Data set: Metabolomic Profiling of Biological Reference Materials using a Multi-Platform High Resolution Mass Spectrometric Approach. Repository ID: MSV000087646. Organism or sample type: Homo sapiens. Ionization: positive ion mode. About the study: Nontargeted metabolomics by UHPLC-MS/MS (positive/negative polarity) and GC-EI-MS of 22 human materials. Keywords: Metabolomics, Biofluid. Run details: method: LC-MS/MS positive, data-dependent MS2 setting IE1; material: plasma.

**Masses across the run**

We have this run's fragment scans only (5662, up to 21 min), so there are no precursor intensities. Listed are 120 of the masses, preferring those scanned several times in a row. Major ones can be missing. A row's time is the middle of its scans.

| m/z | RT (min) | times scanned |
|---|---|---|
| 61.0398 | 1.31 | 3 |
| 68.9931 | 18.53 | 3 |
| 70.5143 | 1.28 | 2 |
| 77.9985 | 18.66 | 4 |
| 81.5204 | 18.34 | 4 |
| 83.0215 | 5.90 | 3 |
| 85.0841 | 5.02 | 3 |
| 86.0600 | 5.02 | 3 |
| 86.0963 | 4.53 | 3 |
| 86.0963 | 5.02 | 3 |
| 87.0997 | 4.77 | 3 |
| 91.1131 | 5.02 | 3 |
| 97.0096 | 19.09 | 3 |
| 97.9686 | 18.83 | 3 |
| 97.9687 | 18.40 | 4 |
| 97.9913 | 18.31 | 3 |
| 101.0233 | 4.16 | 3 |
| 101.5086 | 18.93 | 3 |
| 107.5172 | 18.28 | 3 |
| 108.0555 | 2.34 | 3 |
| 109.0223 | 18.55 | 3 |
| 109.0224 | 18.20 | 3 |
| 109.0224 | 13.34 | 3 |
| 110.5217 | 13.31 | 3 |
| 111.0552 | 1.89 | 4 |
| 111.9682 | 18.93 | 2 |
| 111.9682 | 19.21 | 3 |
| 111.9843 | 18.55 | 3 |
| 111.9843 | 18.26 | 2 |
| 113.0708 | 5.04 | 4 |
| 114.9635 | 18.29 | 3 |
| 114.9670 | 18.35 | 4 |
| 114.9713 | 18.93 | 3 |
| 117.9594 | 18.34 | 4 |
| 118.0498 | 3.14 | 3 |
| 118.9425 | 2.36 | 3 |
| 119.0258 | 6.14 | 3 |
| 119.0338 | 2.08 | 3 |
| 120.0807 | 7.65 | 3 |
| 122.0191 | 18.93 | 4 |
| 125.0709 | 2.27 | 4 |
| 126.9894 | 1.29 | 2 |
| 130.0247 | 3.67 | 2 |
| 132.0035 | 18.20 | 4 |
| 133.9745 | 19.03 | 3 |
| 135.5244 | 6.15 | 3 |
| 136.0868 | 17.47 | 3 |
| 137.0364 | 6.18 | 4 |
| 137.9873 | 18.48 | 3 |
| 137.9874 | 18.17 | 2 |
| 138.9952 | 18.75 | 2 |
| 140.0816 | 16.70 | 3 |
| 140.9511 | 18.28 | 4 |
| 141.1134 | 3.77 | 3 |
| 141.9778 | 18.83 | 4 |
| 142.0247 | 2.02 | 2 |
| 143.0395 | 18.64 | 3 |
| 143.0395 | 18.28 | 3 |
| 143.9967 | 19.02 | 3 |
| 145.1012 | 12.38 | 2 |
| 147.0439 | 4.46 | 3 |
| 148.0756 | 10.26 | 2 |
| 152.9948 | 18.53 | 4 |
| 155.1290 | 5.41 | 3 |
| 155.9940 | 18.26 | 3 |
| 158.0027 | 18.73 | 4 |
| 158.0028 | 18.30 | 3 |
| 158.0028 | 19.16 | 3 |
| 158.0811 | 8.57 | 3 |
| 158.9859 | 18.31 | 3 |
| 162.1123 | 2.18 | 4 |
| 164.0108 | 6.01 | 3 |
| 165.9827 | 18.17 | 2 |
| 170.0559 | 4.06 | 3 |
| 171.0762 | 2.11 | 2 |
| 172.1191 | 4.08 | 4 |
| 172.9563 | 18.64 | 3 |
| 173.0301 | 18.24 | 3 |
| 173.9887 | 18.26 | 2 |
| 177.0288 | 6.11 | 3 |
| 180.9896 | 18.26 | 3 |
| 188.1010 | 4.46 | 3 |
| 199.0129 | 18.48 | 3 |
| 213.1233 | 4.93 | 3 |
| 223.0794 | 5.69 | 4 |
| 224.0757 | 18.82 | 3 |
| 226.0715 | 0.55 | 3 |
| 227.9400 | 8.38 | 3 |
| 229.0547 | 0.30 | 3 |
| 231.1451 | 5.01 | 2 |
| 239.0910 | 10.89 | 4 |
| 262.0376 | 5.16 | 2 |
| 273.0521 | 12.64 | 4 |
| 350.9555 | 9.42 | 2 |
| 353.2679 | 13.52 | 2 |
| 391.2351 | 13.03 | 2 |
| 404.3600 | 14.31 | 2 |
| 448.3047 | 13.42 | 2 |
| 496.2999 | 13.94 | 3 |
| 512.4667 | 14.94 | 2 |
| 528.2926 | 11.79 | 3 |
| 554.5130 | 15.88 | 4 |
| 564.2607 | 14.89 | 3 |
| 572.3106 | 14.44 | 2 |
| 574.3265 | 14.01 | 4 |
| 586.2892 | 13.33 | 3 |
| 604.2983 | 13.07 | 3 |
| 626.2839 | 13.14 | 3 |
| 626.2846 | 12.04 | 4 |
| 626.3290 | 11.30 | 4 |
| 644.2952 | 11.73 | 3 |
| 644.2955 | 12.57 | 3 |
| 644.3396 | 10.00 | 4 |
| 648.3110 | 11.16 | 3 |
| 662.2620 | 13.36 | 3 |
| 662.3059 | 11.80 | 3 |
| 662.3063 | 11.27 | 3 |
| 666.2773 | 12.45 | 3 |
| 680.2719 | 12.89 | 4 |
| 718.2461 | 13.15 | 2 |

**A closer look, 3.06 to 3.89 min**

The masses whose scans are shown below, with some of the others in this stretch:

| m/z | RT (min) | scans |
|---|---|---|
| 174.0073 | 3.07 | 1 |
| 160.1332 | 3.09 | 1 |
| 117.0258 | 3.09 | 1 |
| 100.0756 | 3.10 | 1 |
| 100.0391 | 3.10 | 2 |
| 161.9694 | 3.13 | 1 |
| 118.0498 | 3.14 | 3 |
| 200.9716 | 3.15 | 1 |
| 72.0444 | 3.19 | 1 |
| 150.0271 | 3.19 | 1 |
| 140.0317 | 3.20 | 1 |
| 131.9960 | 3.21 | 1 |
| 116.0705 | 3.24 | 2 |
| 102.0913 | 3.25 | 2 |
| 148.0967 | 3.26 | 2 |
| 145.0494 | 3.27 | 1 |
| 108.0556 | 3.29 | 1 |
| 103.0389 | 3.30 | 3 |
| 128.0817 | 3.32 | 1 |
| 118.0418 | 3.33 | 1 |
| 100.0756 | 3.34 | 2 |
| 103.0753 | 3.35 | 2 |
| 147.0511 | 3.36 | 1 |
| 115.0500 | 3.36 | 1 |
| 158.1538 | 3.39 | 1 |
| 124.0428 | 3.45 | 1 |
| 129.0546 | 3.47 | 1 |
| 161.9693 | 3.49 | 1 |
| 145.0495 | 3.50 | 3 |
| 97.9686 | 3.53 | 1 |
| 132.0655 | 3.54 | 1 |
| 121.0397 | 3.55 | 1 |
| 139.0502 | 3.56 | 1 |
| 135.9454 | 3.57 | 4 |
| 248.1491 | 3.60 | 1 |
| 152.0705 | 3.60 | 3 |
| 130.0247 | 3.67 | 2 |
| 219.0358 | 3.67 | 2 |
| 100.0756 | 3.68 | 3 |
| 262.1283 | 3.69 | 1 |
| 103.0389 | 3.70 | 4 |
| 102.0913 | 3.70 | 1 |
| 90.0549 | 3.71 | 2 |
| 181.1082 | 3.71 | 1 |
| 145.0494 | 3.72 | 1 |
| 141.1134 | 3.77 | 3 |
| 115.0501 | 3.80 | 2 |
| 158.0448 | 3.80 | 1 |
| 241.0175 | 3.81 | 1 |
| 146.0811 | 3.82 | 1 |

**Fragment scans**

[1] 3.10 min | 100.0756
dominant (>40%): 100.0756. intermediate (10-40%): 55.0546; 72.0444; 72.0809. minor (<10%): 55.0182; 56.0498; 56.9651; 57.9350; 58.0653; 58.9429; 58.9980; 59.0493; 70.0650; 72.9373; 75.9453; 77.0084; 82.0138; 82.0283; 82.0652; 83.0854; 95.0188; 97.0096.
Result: The ion is C5H10NO+.
Peak assignments: 100.0756 precursor; 82.0652 C5H8N+; 72.0809 C4H10N+; 72.0444 C3H6NO+; 70.0650 C4H8N+; 59.0493 C3H7O+; 58.0653 C3H8N+; 56.0498 C3H6N+; 55.0546 C4H7+; 55.0182 C3H3O+

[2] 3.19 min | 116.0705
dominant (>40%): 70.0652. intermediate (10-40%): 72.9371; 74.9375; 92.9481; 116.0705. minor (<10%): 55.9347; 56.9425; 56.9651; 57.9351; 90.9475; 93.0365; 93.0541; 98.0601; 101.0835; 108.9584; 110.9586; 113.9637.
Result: Likely Proline, O=C(O)C1CCCN1 (C5H9NO2, [M+H]+).
Ranked candidates for C5H9NO2 [M+H]+: Proline, O=C(O)C1CCCN1 (0.82); none of these (0.18)
Peak assignments: 116.0705 precursor; 70.0652 C4H8N+ pyrrolinium (proline/pyrrolidine immonium)

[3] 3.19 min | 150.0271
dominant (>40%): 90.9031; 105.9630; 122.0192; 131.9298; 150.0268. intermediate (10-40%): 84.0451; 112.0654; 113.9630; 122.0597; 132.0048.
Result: The ion is C4H5N3NaO2+. Another ion of the same compound would help confirm this.

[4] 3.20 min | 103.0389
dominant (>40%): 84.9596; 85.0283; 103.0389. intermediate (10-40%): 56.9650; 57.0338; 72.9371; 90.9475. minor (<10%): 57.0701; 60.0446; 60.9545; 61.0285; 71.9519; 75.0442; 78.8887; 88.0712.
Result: C4H7O3+; most likely C4H6O3 as [M+H]+. No structure assigned.
Ranked candidates for C4H6O3 [M+H]+: Acetoacetic acid, CC(=O)CC(=O)O (0.09); O=C1CC(O)CO1 (0.06); 3,4-dihydroxybut-3-en-2-one, CC(=O)C(O)=CO (0.05); none of these (0.80)
Peak assignments: 103.0389 precursor; 85.0283 C4H5O2+; 75.0442 C3H7O2+; 61.0285 C2H5O2+; 57.0338 C3H5O+

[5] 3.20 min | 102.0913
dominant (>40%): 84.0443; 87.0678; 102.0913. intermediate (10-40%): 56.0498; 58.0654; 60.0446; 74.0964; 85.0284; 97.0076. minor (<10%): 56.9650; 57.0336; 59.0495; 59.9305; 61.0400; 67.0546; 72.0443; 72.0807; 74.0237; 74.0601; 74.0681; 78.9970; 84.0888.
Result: The ion is C5H12NO+.
Peak assignments: 102.0913 precursor; 74.0964 C4H12N+; 74.0601 C3H8NO+; 60.0446 C2H6NO+; 59.0495 C3H7O+; 58.0654 C3H8N+; 57.0336 C3H5O+; 56.0498 C3H6N+

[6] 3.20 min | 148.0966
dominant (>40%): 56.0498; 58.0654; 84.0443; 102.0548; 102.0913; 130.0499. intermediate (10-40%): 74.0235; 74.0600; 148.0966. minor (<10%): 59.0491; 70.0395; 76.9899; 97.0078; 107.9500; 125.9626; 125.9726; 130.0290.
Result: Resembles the [M+H]+ spectrum of threonine (CC(O)C(N)C(=O)O, m/z 120.0655); the precursor differs by +C2H4. Formula C6H13NO3, [M+H]+. The link is tentative.
Peak assignments: 148.0966 precursor; 102.0913 C5H12NO+; 102.0548 C4H8NO2+; 84.0443 C4H6NO+; 74.0600 C3H8NO+; 74.0235 C2H4NO2+; 58.0654 C3H8N+; 56.0498 C3H6N+

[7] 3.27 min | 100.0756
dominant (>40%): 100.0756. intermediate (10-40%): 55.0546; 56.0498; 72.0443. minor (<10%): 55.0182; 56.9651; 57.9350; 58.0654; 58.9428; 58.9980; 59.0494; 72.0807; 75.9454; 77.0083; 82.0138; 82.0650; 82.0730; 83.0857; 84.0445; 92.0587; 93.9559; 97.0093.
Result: The ion is C5H10NO+.
Ranked candidates for C5H11NO2 [M+H-H2O]+: VALINE, CC(C)C(N)C(=O)O (0.05); 5-aminopentanoate, NCCCCC(=O)O (0.04); 2-amino-4-hydroxypentan-3-one, CC(N)C(=O)C(C)O (0.04); none of these (0.87)
Peak assignments: 100.0756 precursor; 84.0445 C4H6NO+; 82.0650 C5H8N+; 72.0807 C4H10N+; 72.0443 C3H6NO+; 59.0494 C3H7O+; 58.0654 C3H8N+; 56.0498 C3H6N+; 55.0546 C4H7+; 55.0182 C3H3O+

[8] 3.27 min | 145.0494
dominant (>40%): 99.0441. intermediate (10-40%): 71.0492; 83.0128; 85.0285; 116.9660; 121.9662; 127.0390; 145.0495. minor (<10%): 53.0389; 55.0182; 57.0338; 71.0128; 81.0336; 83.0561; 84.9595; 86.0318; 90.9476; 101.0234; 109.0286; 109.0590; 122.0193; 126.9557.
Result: The ion is C6H9O4+.
Peak assignments: 145.0495 precursor; 127.0390 C6H7O3+; 101.0234 C4H5O3+; 99.0441 C5H7O2+; 85.0285 C4H5O2+; 83.0128 C4H3O2+; 81.0336 C5H5O+; 71.0492 C4H7O+; 57.0338 C3H5O+; 53.0389 C4H5+

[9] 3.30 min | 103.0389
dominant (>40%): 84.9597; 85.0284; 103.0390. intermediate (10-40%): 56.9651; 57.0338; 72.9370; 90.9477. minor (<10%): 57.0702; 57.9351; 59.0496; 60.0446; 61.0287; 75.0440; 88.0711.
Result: C4H7O3+; most likely C4H6O3 as [M+H]+. No structure assigned.
Ranked candidates for C4H6O3 [M+H]+: Acetoacetic acid, CC(=O)CC(=O)O (0.09); O=C1CC(O)CO1 (0.06); 3,4-dihydroxybut-3-en-2-one, CC(=O)C(O)=CO (0.05); none of these (0.80)
Peak assignments: 103.0390 precursor; 85.0284 C4H5O2+; 75.0440 C3H7O2+; 61.0287 C2H5O2+; 57.0338 C3H5O+

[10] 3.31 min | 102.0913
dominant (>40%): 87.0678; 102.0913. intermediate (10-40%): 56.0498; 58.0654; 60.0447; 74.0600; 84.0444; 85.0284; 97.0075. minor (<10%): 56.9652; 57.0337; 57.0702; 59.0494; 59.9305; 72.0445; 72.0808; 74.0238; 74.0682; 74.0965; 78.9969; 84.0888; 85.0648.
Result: The ion is C5H12NO+. Possibly formed in the source.
Peak assignments: 102.0913 precursor; 85.0648 C5H9O+; 74.0965 C4H12N+; 74.0600 C3H8NO+; 72.0808 C4H10N+; 72.0445 C3H6NO+; 60.0447 C2H6NO+; 59.0494 C3H7O+; 58.0654 C3H8N+; 57.0702 C4H9+; 57.0337 C3H5O+; 56.0498 C3H6N+

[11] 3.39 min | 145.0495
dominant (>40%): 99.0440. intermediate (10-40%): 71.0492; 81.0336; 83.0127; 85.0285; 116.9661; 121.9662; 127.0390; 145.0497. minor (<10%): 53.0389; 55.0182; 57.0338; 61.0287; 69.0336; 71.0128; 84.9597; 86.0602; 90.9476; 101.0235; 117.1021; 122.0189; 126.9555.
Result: The ion is C6H9O4+.
Peak assignments: 145.0497 precursor; 127.0390 C6H7O3+; 101.0235 C4H5O3+; 99.0440 C5H7O2+; 85.0285 C4H5O2+; 83.0127 C4H3O2+; 81.0336 C5H5O+; 71.0492 C4H7O+; 57.0338 C3H5O+; 55.0182 C3H3O+; 53.0389 C4H5+

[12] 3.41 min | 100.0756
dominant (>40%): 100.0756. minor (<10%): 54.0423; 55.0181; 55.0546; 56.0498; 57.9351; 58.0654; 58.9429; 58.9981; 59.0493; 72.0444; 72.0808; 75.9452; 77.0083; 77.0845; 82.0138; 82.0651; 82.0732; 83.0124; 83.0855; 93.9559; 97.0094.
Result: The ion is C5H10NO+.
Peak assignments: 100.0756 precursor; 82.0651 C5H8N+; 72.0808 C4H10N+; 72.0444 C3H6NO+; 59.0493 C3H7O+; 58.0654 C3H8N+; 56.0498 C3H6N+; 55.0546 C4H7+; 55.0181 C3H3O+

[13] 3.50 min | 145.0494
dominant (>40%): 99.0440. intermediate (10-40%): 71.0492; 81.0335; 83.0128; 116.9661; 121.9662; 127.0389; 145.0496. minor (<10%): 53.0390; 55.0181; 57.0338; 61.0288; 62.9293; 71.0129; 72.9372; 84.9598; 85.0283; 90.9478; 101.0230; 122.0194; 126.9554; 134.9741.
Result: The ion is C6H9O4+.
Peak assignments: 145.0496 precursor; 127.0389 C6H7O3+; 99.0440 C5H7O2+; 85.0283 C4H5O2+; 83.0128 C4H3O2+; 81.0335 C5H5O+; 71.0492 C4H7O+; 57.0338 C3H5O+

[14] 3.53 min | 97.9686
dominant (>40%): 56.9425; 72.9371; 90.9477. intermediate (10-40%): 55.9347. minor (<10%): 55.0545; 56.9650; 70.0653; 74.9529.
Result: Likely inorganic or metal-containing ion.

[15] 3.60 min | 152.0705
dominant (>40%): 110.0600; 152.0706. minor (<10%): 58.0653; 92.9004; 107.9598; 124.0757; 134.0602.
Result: The ion is C8H10NO2+.
Peak assignments: 152.0706 precursor; 134.0602 C8H8NO+; 124.0757 C7H10NO+; 110.0600 C6H8NO+

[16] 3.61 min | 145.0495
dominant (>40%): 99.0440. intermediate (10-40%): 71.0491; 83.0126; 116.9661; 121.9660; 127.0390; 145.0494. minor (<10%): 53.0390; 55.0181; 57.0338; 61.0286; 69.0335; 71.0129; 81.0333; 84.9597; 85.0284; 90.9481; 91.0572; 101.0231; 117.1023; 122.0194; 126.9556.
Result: The ion is C6H9O4+.
Peak assignments: 145.0494 precursor; 127.0390 C6H7O3+; 99.0440 C5H7O2+; 85.0284 C4H5O2+; 83.0126 C4H3O2+; 81.0333 C5H5O+; 71.0491 C4H7O+; 57.0338 C3H5O+; 55.0181 C3H3O+

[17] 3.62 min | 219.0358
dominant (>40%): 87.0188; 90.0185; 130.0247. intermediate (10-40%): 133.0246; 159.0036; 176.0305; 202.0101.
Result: C5H7N4O6+; most likely C5H6N4O6 as [M+H]+. No structure assigned. Class: Carboxylic acids and derivatives.
Ranked candidates for C5H6N4O6 [M+H]+: NC(=O)NC(=O)NC(=O)NC(=O)C(=O)O (in silico) (0.14); none of these (0.86)
Peak assignments: 202.0101 C5H4N3O6+; 176.0305 C4H6N3O5+; 159.0036 C4H3N2O5+; 133.0246 C3H5N2O4+; 130.0247 C3H4N3O3+; 90.0185 C2H4NO3+; 87.0188 C2H3N2O2+

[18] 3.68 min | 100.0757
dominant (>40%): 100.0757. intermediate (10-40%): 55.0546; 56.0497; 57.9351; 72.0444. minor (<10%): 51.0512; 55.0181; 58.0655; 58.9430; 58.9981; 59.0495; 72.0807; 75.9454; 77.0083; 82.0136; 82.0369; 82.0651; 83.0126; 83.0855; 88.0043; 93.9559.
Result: The ion is C5H10NO+.
Peak assignments: 100.0757 precursor; 82.0651 C5H8N+; 72.0807 C4H10N+; 72.0444 C3H6NO+; 59.0495 C3H7O+; 58.0655 C3H8N+; 56.0497 C3H6N+; 55.0546 C4H7+; 55.0181 C3H3O+

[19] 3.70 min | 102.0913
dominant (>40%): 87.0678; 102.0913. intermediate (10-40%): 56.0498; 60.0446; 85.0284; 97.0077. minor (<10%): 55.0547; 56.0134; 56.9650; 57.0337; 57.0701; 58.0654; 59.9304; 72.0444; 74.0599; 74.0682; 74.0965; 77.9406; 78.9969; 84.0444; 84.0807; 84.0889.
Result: The ion is C5H12NO+.
Peak assignments: 102.0913 precursor; 84.0807 C5H10N+; 74.0965 C4H12N+; 74.0599 C3H8NO+; 72.0444 C3H6NO+; 60.0446 C2H6NO+; 58.0654 C3H8N+; 57.0701 C4H9+; 56.0498 C3H6N+

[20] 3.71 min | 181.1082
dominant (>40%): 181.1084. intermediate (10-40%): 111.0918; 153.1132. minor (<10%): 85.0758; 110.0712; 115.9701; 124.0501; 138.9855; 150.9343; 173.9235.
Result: C8H13N4O+; most likely C8H12N4O as [M+H]+. No structure assigned.
Peak assignments: 181.1084 precursor; 153.1132 C7H13N4+; 124.0501 C5H6N3O+; 111.0918 C6H11N2+; 110.0712 C5H8N3+; 85.0758 C4H9N2+

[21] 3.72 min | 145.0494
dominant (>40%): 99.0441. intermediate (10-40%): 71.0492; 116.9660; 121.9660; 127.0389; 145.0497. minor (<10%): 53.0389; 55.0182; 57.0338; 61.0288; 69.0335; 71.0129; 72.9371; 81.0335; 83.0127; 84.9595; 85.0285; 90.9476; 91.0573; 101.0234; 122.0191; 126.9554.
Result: The ion is C6H9O4+.
Peak assignments: 145.0497 precursor; 127.0389 C6H7O3+; 99.0441 C5H7O2+; 85.0285 C4H5O2+; 83.0127 C4H3O2+; 81.0335 C5H5O+; 71.0492 C4H7O+; 57.0338 C3H5O+; 53.0389 C4H5+

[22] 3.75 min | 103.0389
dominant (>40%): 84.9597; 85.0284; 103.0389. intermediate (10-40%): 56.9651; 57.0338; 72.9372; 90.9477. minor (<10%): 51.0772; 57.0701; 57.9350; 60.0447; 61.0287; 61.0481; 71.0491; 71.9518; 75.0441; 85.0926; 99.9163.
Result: C4H7O3+; most likely C4H6O3 as [M+H]+. No structure assigned.

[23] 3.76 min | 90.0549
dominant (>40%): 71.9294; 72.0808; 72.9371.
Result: Ion formula probably C3H8NO2+. Some main peaks are unassigned, so the spectrum may be mixed.

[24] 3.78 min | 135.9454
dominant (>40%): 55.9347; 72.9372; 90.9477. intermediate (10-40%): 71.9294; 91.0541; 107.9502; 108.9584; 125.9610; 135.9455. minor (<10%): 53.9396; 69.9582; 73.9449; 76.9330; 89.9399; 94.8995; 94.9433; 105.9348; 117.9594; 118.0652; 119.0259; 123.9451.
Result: Likely inorganic or metal-containing ion.

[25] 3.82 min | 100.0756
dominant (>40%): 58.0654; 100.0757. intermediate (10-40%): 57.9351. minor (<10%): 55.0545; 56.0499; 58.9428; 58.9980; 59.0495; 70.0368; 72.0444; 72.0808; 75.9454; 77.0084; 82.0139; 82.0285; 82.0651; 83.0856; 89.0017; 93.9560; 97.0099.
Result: The ion is C5H10NO+.
Peak assignments: 100.0757 precursor; 82.0651 C5H8N+; 72.0808 C4H10N+; 72.0444 C3H6NO+; 59.0495 C3H7O+; 58.0654 C3H8N+; 56.0499 C3H6N+; 55.0545 C4H7+

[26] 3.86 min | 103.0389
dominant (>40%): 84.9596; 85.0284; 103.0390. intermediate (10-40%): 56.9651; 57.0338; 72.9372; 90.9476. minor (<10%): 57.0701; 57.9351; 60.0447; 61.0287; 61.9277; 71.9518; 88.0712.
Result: C4H7O3+; most likely C4H6O3 as [M+H]+. No structure assigned.

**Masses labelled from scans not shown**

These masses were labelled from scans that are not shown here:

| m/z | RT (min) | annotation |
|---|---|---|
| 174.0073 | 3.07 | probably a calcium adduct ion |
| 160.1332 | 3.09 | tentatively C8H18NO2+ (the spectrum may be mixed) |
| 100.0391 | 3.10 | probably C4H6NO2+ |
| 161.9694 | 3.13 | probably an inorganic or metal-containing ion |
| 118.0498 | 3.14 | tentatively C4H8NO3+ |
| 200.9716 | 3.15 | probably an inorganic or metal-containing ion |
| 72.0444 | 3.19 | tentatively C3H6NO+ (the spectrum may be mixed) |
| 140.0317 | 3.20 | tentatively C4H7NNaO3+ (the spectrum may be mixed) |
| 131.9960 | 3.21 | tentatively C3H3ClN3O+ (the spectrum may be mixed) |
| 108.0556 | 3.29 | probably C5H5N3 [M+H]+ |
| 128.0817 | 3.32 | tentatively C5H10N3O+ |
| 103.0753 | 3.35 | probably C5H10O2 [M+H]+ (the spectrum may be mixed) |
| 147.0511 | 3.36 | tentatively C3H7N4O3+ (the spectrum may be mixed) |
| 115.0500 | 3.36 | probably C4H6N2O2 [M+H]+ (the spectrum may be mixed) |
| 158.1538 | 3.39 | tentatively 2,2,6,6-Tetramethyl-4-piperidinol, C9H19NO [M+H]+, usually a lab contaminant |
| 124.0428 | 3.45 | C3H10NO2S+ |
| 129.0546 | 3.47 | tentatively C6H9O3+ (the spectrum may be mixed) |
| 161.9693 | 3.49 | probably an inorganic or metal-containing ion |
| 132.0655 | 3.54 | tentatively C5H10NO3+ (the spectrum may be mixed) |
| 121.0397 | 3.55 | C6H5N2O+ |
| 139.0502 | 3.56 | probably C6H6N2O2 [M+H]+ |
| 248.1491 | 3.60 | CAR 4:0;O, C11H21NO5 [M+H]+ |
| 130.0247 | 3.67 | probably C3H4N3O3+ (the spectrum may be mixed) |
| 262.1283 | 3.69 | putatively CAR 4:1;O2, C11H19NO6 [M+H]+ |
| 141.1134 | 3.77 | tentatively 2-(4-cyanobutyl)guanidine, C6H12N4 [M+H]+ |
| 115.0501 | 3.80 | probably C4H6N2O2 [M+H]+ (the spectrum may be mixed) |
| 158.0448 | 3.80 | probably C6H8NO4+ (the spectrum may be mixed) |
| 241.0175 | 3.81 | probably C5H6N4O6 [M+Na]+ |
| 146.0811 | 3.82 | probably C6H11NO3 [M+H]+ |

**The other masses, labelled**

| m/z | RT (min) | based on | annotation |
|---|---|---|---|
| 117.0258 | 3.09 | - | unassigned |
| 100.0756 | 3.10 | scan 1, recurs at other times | C5H10NO+ (perhaps background, or a peak's tail) |
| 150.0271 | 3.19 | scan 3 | probably C4H5N3NaO2+ |
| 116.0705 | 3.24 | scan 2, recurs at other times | likely Proline, C5H9NO2 [M+H]+ (perhaps background, or a peak's tail) |
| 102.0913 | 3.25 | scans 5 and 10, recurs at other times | C5H12NO+ (perhaps background, or a peak's tail) |
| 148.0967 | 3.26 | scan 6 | probably C6H13NO3 [M+H]+ |
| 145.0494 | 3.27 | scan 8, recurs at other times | C6H9O4+ (perhaps background, or a peak's tail) |
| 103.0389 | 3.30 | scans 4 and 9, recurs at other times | probably C4H6O3 [M+H]+ (perhaps background, or a peak's tail) |
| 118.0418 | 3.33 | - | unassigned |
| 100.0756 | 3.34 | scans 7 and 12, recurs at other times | C5H10NO+ (perhaps background, or a peak's tail) |
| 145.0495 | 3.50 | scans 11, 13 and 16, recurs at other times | C6H9O4+ (perhaps background, or a peak's tail) |
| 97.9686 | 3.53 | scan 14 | probably an inorganic or metal-containing ion |
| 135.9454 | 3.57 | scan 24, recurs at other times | probably an inorganic or metal-containing ion (perhaps background, or a peak's tail) |
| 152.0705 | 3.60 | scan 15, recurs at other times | C8H10NO2+ (perhaps background, or a peak's tail) |
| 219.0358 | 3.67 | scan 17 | probably C5H6N4O6 [M+H]+ |
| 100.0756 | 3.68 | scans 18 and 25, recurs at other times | C5H10NO+ (perhaps background, or a peak's tail) |
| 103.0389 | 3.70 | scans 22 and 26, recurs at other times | probably C4H6O3 [M+H]+ (perhaps background, or a peak's tail) |
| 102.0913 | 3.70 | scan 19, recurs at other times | C5H12NO+ (perhaps background, or a peak's tail) |
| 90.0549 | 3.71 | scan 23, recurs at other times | tentatively C3H8NO2+ (the spectrum may be mixed) (perhaps background, or a peak's tail) |
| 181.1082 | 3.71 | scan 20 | probably C8H12N4O [M+H]+ |
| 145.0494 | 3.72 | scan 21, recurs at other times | C6H9O4+ (perhaps background, or a peak's tail) |